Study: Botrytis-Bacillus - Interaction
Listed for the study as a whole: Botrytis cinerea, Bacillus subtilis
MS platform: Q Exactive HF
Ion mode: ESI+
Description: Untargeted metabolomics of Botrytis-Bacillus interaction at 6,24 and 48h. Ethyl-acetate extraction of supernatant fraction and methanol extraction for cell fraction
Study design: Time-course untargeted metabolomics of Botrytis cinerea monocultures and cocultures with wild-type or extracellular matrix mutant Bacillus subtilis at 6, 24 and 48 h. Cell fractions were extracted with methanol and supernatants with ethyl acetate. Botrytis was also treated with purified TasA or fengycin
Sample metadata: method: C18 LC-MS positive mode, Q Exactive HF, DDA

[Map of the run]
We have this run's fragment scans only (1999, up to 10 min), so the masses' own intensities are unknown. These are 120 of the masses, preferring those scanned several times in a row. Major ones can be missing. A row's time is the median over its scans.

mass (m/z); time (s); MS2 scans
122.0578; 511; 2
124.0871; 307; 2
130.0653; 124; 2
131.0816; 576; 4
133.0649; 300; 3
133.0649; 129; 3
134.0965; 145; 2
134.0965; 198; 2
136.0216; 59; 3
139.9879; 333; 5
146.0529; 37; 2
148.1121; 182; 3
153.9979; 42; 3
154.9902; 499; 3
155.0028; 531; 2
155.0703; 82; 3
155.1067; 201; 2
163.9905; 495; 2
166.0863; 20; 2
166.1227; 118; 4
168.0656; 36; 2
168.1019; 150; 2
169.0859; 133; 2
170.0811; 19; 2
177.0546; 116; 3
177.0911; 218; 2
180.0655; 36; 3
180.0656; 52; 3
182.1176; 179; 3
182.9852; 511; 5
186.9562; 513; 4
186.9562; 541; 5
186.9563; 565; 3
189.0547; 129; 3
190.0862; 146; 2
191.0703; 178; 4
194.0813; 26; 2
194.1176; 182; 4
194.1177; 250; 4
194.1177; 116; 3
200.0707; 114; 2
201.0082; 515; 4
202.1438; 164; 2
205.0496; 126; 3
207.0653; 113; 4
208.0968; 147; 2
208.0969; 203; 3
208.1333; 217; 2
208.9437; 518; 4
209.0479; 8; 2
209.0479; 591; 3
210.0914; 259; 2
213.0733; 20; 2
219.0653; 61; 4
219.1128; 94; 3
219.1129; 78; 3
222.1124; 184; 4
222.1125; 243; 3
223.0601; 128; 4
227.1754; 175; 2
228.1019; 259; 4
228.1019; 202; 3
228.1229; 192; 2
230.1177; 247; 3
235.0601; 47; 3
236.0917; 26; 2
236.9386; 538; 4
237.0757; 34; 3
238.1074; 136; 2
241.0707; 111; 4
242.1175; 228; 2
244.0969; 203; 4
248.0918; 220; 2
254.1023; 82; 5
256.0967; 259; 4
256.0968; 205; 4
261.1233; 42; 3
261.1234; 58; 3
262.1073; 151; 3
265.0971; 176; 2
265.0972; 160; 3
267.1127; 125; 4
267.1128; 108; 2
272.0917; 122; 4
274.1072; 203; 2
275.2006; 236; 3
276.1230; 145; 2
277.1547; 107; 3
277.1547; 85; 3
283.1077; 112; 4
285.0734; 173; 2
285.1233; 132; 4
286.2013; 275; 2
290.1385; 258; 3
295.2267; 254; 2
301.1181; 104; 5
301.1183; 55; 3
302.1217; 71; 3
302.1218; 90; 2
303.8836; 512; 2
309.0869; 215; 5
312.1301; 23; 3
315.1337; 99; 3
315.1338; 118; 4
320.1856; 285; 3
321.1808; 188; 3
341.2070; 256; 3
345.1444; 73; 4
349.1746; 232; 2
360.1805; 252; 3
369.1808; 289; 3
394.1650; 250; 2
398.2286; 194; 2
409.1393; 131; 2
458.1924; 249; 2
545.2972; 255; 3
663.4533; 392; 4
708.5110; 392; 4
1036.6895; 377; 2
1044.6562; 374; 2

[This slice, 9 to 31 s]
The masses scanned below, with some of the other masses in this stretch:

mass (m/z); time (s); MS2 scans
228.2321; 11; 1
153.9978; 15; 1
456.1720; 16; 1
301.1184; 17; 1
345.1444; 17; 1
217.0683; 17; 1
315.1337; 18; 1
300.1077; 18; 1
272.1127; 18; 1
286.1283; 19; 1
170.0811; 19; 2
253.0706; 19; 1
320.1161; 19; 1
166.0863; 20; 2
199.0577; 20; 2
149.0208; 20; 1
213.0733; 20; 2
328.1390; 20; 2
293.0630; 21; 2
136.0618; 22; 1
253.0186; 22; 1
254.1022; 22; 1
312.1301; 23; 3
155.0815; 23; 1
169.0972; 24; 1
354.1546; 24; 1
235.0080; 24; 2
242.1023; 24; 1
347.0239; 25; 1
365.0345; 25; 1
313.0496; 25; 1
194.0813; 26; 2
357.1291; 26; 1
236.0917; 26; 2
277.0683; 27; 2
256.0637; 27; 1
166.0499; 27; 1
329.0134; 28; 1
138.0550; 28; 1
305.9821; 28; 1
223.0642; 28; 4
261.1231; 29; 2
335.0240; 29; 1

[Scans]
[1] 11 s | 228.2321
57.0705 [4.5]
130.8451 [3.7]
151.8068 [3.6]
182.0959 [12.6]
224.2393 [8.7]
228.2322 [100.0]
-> Best ion formula, uncertain: C14H30NO+. A better scan would help confirm this.

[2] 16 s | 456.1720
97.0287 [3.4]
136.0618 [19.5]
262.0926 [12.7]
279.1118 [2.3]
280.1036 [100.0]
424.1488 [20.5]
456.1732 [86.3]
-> Low-mass fragments fit 136.0618 C5H6N5+. Possible markers: 136.0618 (protonated adenine). Tentative formulas, best first: C18H26N5O9+, score 0.13. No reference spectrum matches.

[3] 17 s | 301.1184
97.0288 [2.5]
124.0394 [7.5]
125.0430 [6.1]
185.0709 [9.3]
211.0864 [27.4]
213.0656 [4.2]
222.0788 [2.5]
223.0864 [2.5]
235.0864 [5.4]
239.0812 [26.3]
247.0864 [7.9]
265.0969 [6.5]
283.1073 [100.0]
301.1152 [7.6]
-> Tentatively 3,4,5-trihydroxy-1-(9H-pyrido[3,4-b]indol-1-yl)pentan-1-one, O=C(CC(O)C(O)CO)c1nccc2c1[nH]c1ccccc12 (C16H16N2O4, [M+H]+). (p = 0.64).
Peak formulas, by exact mass:
- m/z 124.0394 C6H6NO2+
- m/z 185.0709 C11H9N2O+
- m/z 211.0864 C13H11N2O+ loss of C3H6O3
- m/z 213.0656 C12H9N2O2+ loss of C4H8O2
- m/z 235.0864 C15H11N2O+
- m/z 239.0812 C14H11N2O2+ loss of C2H6O2
- m/z 247.0864 C16H11N2O+ loss of 3 H2O
- m/z 265.0969 C16H13N2O2+ loss of 2 H2O
- m/z 283.1073 C16H15N2O3+ loss of H2O
Chance of each structure for C16H16N2O4 [M+H]+:
- 3,4,5-trihydroxy-1-(9H-pyrido[3,4-b]indol-1-yl)pentan-1-one, O=C(CC(O)C(O)CO)c1nccc2c1[nH]c1ccccc12 0.64
- 3,4,5-trihydroxy-2-(9H-pyrido[3,4-b]indol-1-yl)pentanal, O=CC(c1nccc2c1[nH]c1ccccc12)C(O)C(O)CO 0.03
- not listed 0.33

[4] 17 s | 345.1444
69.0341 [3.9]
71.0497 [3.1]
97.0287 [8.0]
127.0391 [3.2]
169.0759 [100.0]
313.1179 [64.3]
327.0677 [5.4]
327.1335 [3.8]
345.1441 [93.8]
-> Likely formula C18H20N2O5 ([M+H]+, ion C18H21N2O5+). (p = 0.88).
Peak formulas, by exact mass:
- m/z 97.0287 C5H5O2+
- m/z 169.0759 C11H9N2+
- m/z 345.1441 C18H21N2O5+ precursor

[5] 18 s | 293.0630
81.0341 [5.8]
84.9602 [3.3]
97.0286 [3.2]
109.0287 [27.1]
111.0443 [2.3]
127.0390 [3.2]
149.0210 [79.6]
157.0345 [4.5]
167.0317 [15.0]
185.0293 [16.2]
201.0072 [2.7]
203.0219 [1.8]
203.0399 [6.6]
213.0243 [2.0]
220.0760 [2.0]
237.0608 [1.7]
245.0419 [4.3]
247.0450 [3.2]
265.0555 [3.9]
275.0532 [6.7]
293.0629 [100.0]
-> Likely formula C12H14O7 ([M+Na]+, ion C12H14NaO7+). (p = 0.86).
Peak formulas, by exact mass:
- m/z 81.0341 C5H5O+
- m/z 109.0287 C6H5O2+
- m/z 127.0390 C6H7O3+
- m/z 149.0210 C6H6NaO3+
- m/z 167.0317 C6H8NaO4+
- m/z 245.0419 C11H10NaO5+ loss of CH4O2
- m/z 275.0532 C12H12NaO6+ loss of H2O
- m/z 293.0629 C12H14NaO7+ precursor
Chance of each structure for C12H14O7 [M+Na]+:
- OCc1ccc(C(O)OC(O)c2ccc(CO)o2)o1 (in silico) 0.14
- OCc1ccc(C2OC3C4COC(O4)C(O)C3O2)o1 0.05
- not listed 0.81

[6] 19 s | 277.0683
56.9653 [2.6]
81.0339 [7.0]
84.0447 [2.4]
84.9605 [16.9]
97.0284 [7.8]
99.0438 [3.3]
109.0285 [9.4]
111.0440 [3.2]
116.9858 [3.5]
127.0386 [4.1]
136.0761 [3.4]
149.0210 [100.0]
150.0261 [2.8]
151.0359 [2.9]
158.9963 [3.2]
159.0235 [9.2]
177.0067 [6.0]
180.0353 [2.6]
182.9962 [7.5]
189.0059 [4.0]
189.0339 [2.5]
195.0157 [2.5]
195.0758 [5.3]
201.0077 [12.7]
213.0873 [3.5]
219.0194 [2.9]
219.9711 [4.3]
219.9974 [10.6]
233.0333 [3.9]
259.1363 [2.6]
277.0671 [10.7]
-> Best ion formula, uncertain: C12H14NaO6+. (p = 0.73).
Peak formulas, by exact mass:
- m/z 81.0339 C5H5O+
- m/z 97.0284 C5H5O2+
- m/z 109.0285 C6H5O2+
- m/z 127.0386 C6H7O3+
- m/z 149.0210 C6H6NaO3+
- m/z 219.9974 C8H5NaO6+•
- m/z 277.0671 C12H14NaO6+ precursor
Chance of each structure for C12H14O6 [M+Na]+:
- OCc1ccc(COC(O)c2ccc(CO)o2)o1 0.18
- O=Cc1ccc(COC2C=CC(O)C(CO)O2)o1 (in silico) 0.03
- not listed 0.79

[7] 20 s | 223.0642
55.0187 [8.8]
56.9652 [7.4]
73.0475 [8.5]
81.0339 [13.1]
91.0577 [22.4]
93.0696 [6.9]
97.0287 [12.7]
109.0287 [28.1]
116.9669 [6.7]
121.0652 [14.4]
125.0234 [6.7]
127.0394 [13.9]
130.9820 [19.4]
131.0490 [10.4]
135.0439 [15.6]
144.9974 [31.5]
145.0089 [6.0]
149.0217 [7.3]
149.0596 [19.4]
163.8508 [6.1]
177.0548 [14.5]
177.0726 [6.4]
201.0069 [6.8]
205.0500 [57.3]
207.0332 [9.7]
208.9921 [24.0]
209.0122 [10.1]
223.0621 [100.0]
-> Low-mass fragments fit 131.0490 C9H7O+, 121.0652 C8H9O+, 93.0696 C7H9+, 81.0339 C5H5O+. No formula scored well. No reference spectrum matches.

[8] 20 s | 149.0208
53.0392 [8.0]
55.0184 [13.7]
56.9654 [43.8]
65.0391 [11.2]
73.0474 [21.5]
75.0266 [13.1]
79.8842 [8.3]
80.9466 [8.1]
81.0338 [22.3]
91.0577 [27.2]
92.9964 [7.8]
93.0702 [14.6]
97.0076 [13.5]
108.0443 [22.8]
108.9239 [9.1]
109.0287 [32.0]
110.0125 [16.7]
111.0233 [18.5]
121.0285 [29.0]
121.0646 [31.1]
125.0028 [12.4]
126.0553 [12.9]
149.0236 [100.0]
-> Low-mass fragments fit 109.0287 C6H5O2+, 81.0338 C5H5O+, 65.0391 C5H5+. No formula scored well. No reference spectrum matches.

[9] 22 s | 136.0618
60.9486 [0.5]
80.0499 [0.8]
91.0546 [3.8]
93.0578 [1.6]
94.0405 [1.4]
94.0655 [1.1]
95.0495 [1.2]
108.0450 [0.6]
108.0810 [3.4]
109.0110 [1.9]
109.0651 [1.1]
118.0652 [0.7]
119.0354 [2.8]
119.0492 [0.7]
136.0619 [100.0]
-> Ion formula C5H6N5+; adduct and structure open.

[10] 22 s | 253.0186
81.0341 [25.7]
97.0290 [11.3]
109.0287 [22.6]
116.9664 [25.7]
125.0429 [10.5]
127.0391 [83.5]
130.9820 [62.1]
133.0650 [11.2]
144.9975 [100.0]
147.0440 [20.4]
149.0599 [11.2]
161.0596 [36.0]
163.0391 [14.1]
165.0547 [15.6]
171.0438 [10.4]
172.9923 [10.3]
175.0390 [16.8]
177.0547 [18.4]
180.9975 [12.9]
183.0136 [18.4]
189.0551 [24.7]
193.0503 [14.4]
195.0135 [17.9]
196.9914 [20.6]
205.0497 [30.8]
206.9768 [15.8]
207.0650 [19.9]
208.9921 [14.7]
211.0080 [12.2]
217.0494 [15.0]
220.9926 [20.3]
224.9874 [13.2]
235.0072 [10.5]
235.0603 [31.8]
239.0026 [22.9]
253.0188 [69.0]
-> Neutral losses: C2H4 to 224.9874, CH4O to 220.9926, C2H2O to 211.0080, C2H6O to 206.9768. Low-mass fragments fit 127.0391 C6H7O3+, 109.0287 C6H5O2+, 97.0290 C5H5O2+, 81.0341 C5H5O+. No formula scored well. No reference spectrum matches.

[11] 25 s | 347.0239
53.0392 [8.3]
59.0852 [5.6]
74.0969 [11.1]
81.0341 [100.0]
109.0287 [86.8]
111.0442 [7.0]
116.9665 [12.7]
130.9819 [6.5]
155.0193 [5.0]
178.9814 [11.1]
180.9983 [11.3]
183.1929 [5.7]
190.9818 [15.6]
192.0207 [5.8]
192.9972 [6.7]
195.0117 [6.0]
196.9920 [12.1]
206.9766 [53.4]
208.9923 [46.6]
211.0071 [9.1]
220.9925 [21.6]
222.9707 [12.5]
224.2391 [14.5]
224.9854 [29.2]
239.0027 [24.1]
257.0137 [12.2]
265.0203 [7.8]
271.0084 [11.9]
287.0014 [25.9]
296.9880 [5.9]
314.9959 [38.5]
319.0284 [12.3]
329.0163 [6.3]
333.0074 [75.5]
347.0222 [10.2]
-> Low-mass fragments fit 111.0442 C6H7O2+, 109.0287 C6H5O2+, 81.0341 C5H5O+, 74.0969 C4H12N+, 59.0852 C4H11+. No formula scored well. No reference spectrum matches.

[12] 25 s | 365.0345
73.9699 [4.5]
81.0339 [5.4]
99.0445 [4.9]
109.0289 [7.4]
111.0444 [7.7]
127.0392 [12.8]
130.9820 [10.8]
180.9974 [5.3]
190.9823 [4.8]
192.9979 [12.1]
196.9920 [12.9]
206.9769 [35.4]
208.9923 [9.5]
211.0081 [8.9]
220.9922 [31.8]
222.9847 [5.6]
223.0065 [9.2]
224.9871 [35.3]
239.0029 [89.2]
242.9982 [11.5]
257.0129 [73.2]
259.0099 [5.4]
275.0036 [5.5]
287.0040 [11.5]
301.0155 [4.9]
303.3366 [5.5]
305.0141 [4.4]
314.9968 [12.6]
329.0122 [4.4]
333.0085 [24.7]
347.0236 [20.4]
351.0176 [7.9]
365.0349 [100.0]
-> Neutral losses: H2O to 347.0236, CH4O to 333.0085. Low-mass fragments fit 127.0392 C6H7O3+, 111.0444 C6H7O2+, 109.0289 C6H5O2+, 99.0445 C5H7O2+, 81.0339 C5H5O+. No formula scored well. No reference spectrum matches.

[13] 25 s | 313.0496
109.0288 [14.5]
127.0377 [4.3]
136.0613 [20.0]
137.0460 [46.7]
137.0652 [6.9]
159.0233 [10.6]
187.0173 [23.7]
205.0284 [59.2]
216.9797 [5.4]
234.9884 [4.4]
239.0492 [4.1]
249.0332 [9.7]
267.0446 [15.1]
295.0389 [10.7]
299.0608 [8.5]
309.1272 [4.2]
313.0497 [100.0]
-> Neutral losses: H2O to 295.0389, CH2O2 to 267.0446, CH2O2 + H2O to 249.0332. Low-mass fragments fit 109.0288 C6H5O2+. No formula scored well. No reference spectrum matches.

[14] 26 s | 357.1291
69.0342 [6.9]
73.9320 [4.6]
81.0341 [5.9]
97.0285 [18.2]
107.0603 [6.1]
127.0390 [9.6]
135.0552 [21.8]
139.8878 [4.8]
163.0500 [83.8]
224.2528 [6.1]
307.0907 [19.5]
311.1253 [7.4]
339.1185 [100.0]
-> Best ion formula, uncertain: C15H21N2O8+. (p = 0.82).
Peak formulas, by exact mass:
- m/z 69.0342 C4H5O+
- m/z 81.0341 C5H5O+
- m/z 97.0285 C5H5O2+
- m/z 107.0603 C6H7N2+
- m/z 127.0390 C6H7O3+
- m/z 135.0552 C7H7N2O+
- m/z 163.0500 C8H7N2O2+
- m/z 311.1253 C14H19N2O6+ loss of CH2O2
- m/z 339.1185 C15H19N2O7+ loss of H2O

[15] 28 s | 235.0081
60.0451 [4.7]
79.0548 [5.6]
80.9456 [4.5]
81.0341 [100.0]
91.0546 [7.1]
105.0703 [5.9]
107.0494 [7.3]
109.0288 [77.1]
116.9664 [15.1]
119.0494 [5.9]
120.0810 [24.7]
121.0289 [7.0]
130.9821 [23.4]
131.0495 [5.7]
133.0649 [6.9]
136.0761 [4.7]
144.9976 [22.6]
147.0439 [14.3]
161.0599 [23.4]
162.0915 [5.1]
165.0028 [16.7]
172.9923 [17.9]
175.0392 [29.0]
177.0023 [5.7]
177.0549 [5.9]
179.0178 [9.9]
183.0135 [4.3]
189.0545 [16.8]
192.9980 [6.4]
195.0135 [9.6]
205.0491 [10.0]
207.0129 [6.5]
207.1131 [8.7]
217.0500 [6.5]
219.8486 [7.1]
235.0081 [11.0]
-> Tentative formulas, best first: C7H7O9+, score 0.51. Under C7H7O9+: fragments: 192.9980 C5H5O8+, 177.0023 C5H5O7+, 165.0028 C4H5O7+. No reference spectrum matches.

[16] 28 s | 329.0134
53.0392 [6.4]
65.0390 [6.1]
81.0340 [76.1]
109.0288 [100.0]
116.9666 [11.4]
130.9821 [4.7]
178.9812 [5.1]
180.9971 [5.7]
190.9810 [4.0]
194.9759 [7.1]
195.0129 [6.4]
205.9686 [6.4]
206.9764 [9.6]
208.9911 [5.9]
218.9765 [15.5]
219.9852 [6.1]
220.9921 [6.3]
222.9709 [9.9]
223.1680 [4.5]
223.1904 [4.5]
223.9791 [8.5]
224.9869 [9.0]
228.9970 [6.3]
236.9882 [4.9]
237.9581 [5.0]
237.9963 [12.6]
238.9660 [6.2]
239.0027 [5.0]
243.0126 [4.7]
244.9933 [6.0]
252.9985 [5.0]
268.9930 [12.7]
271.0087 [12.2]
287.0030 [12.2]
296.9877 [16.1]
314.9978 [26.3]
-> Neutral losses: CH4O to 296.9877, C2H2O to 287.0030, C2H4O2 to 268.9930. Low-mass fragments fit 109.0288 C6H5O2+, 81.0340 C5H5O+, 65.0390 C5H5+. No formula scored well. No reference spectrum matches.

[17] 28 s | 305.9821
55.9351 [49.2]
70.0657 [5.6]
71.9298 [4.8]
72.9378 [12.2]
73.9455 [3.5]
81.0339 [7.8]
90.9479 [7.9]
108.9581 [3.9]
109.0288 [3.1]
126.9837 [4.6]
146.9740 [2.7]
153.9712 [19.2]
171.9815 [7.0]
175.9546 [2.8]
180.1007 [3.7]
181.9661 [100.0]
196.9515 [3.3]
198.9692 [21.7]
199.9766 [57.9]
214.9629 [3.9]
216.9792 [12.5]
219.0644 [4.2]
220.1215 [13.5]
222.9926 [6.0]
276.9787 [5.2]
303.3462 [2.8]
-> Reads as inorganic or metal-containing ion. (p = 0.80)

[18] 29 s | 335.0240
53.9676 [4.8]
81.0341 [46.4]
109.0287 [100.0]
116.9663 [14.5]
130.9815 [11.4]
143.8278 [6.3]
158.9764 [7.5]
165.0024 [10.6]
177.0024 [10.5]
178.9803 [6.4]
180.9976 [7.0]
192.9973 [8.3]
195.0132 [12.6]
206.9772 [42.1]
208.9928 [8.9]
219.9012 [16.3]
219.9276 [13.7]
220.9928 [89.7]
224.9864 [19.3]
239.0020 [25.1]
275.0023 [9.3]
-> Low-mass fragments fit 109.0287 C6H5O2+, 81.0341 C5H5O+. No formula scored well. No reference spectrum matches.

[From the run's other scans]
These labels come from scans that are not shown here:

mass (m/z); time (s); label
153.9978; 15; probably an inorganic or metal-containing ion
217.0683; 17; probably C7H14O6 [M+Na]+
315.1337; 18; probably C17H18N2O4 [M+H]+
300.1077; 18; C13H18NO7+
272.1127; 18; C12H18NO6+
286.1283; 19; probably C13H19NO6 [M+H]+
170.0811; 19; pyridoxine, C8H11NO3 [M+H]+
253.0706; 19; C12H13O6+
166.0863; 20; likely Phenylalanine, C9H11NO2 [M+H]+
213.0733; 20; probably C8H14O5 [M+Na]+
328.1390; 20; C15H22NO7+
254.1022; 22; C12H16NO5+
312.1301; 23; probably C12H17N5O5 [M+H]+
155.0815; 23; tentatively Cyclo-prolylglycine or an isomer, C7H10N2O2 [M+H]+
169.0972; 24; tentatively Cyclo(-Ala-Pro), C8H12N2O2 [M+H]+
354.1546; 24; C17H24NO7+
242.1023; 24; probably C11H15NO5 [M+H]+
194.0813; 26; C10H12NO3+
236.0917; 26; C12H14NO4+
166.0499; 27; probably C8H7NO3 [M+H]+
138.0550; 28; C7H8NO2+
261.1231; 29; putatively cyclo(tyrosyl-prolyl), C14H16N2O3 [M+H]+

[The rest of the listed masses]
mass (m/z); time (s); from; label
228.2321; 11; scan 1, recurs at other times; tentatively C14H30NO+ (perhaps background, or a peak's tail)
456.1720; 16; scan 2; unknown
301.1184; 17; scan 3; tentatively 3,4,5-trihydroxy-1-(9H-pyrido[3,4-b]indol-1-yl)pentan-1-one, C16H16N2O4 [M+H]+
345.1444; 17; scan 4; probably C18H20N2O5 [M+H]+
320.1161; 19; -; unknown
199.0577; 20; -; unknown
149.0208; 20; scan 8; unknown
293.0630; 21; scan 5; probably C12H14O7 [M+Na]+
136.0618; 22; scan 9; probably C5H6N5+
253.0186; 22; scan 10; unknown
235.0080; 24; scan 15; unknown
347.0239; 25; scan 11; unknown
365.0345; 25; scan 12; unknown
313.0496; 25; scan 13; unknown
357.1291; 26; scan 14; tentatively C15H21N2O8+
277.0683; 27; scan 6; tentatively C12H14NaO6+
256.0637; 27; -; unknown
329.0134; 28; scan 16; unknown
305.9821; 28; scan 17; probably an inorganic or metal-containing ion
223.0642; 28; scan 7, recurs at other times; unknown (perhaps background, or a peak's tail)
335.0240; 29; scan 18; unknown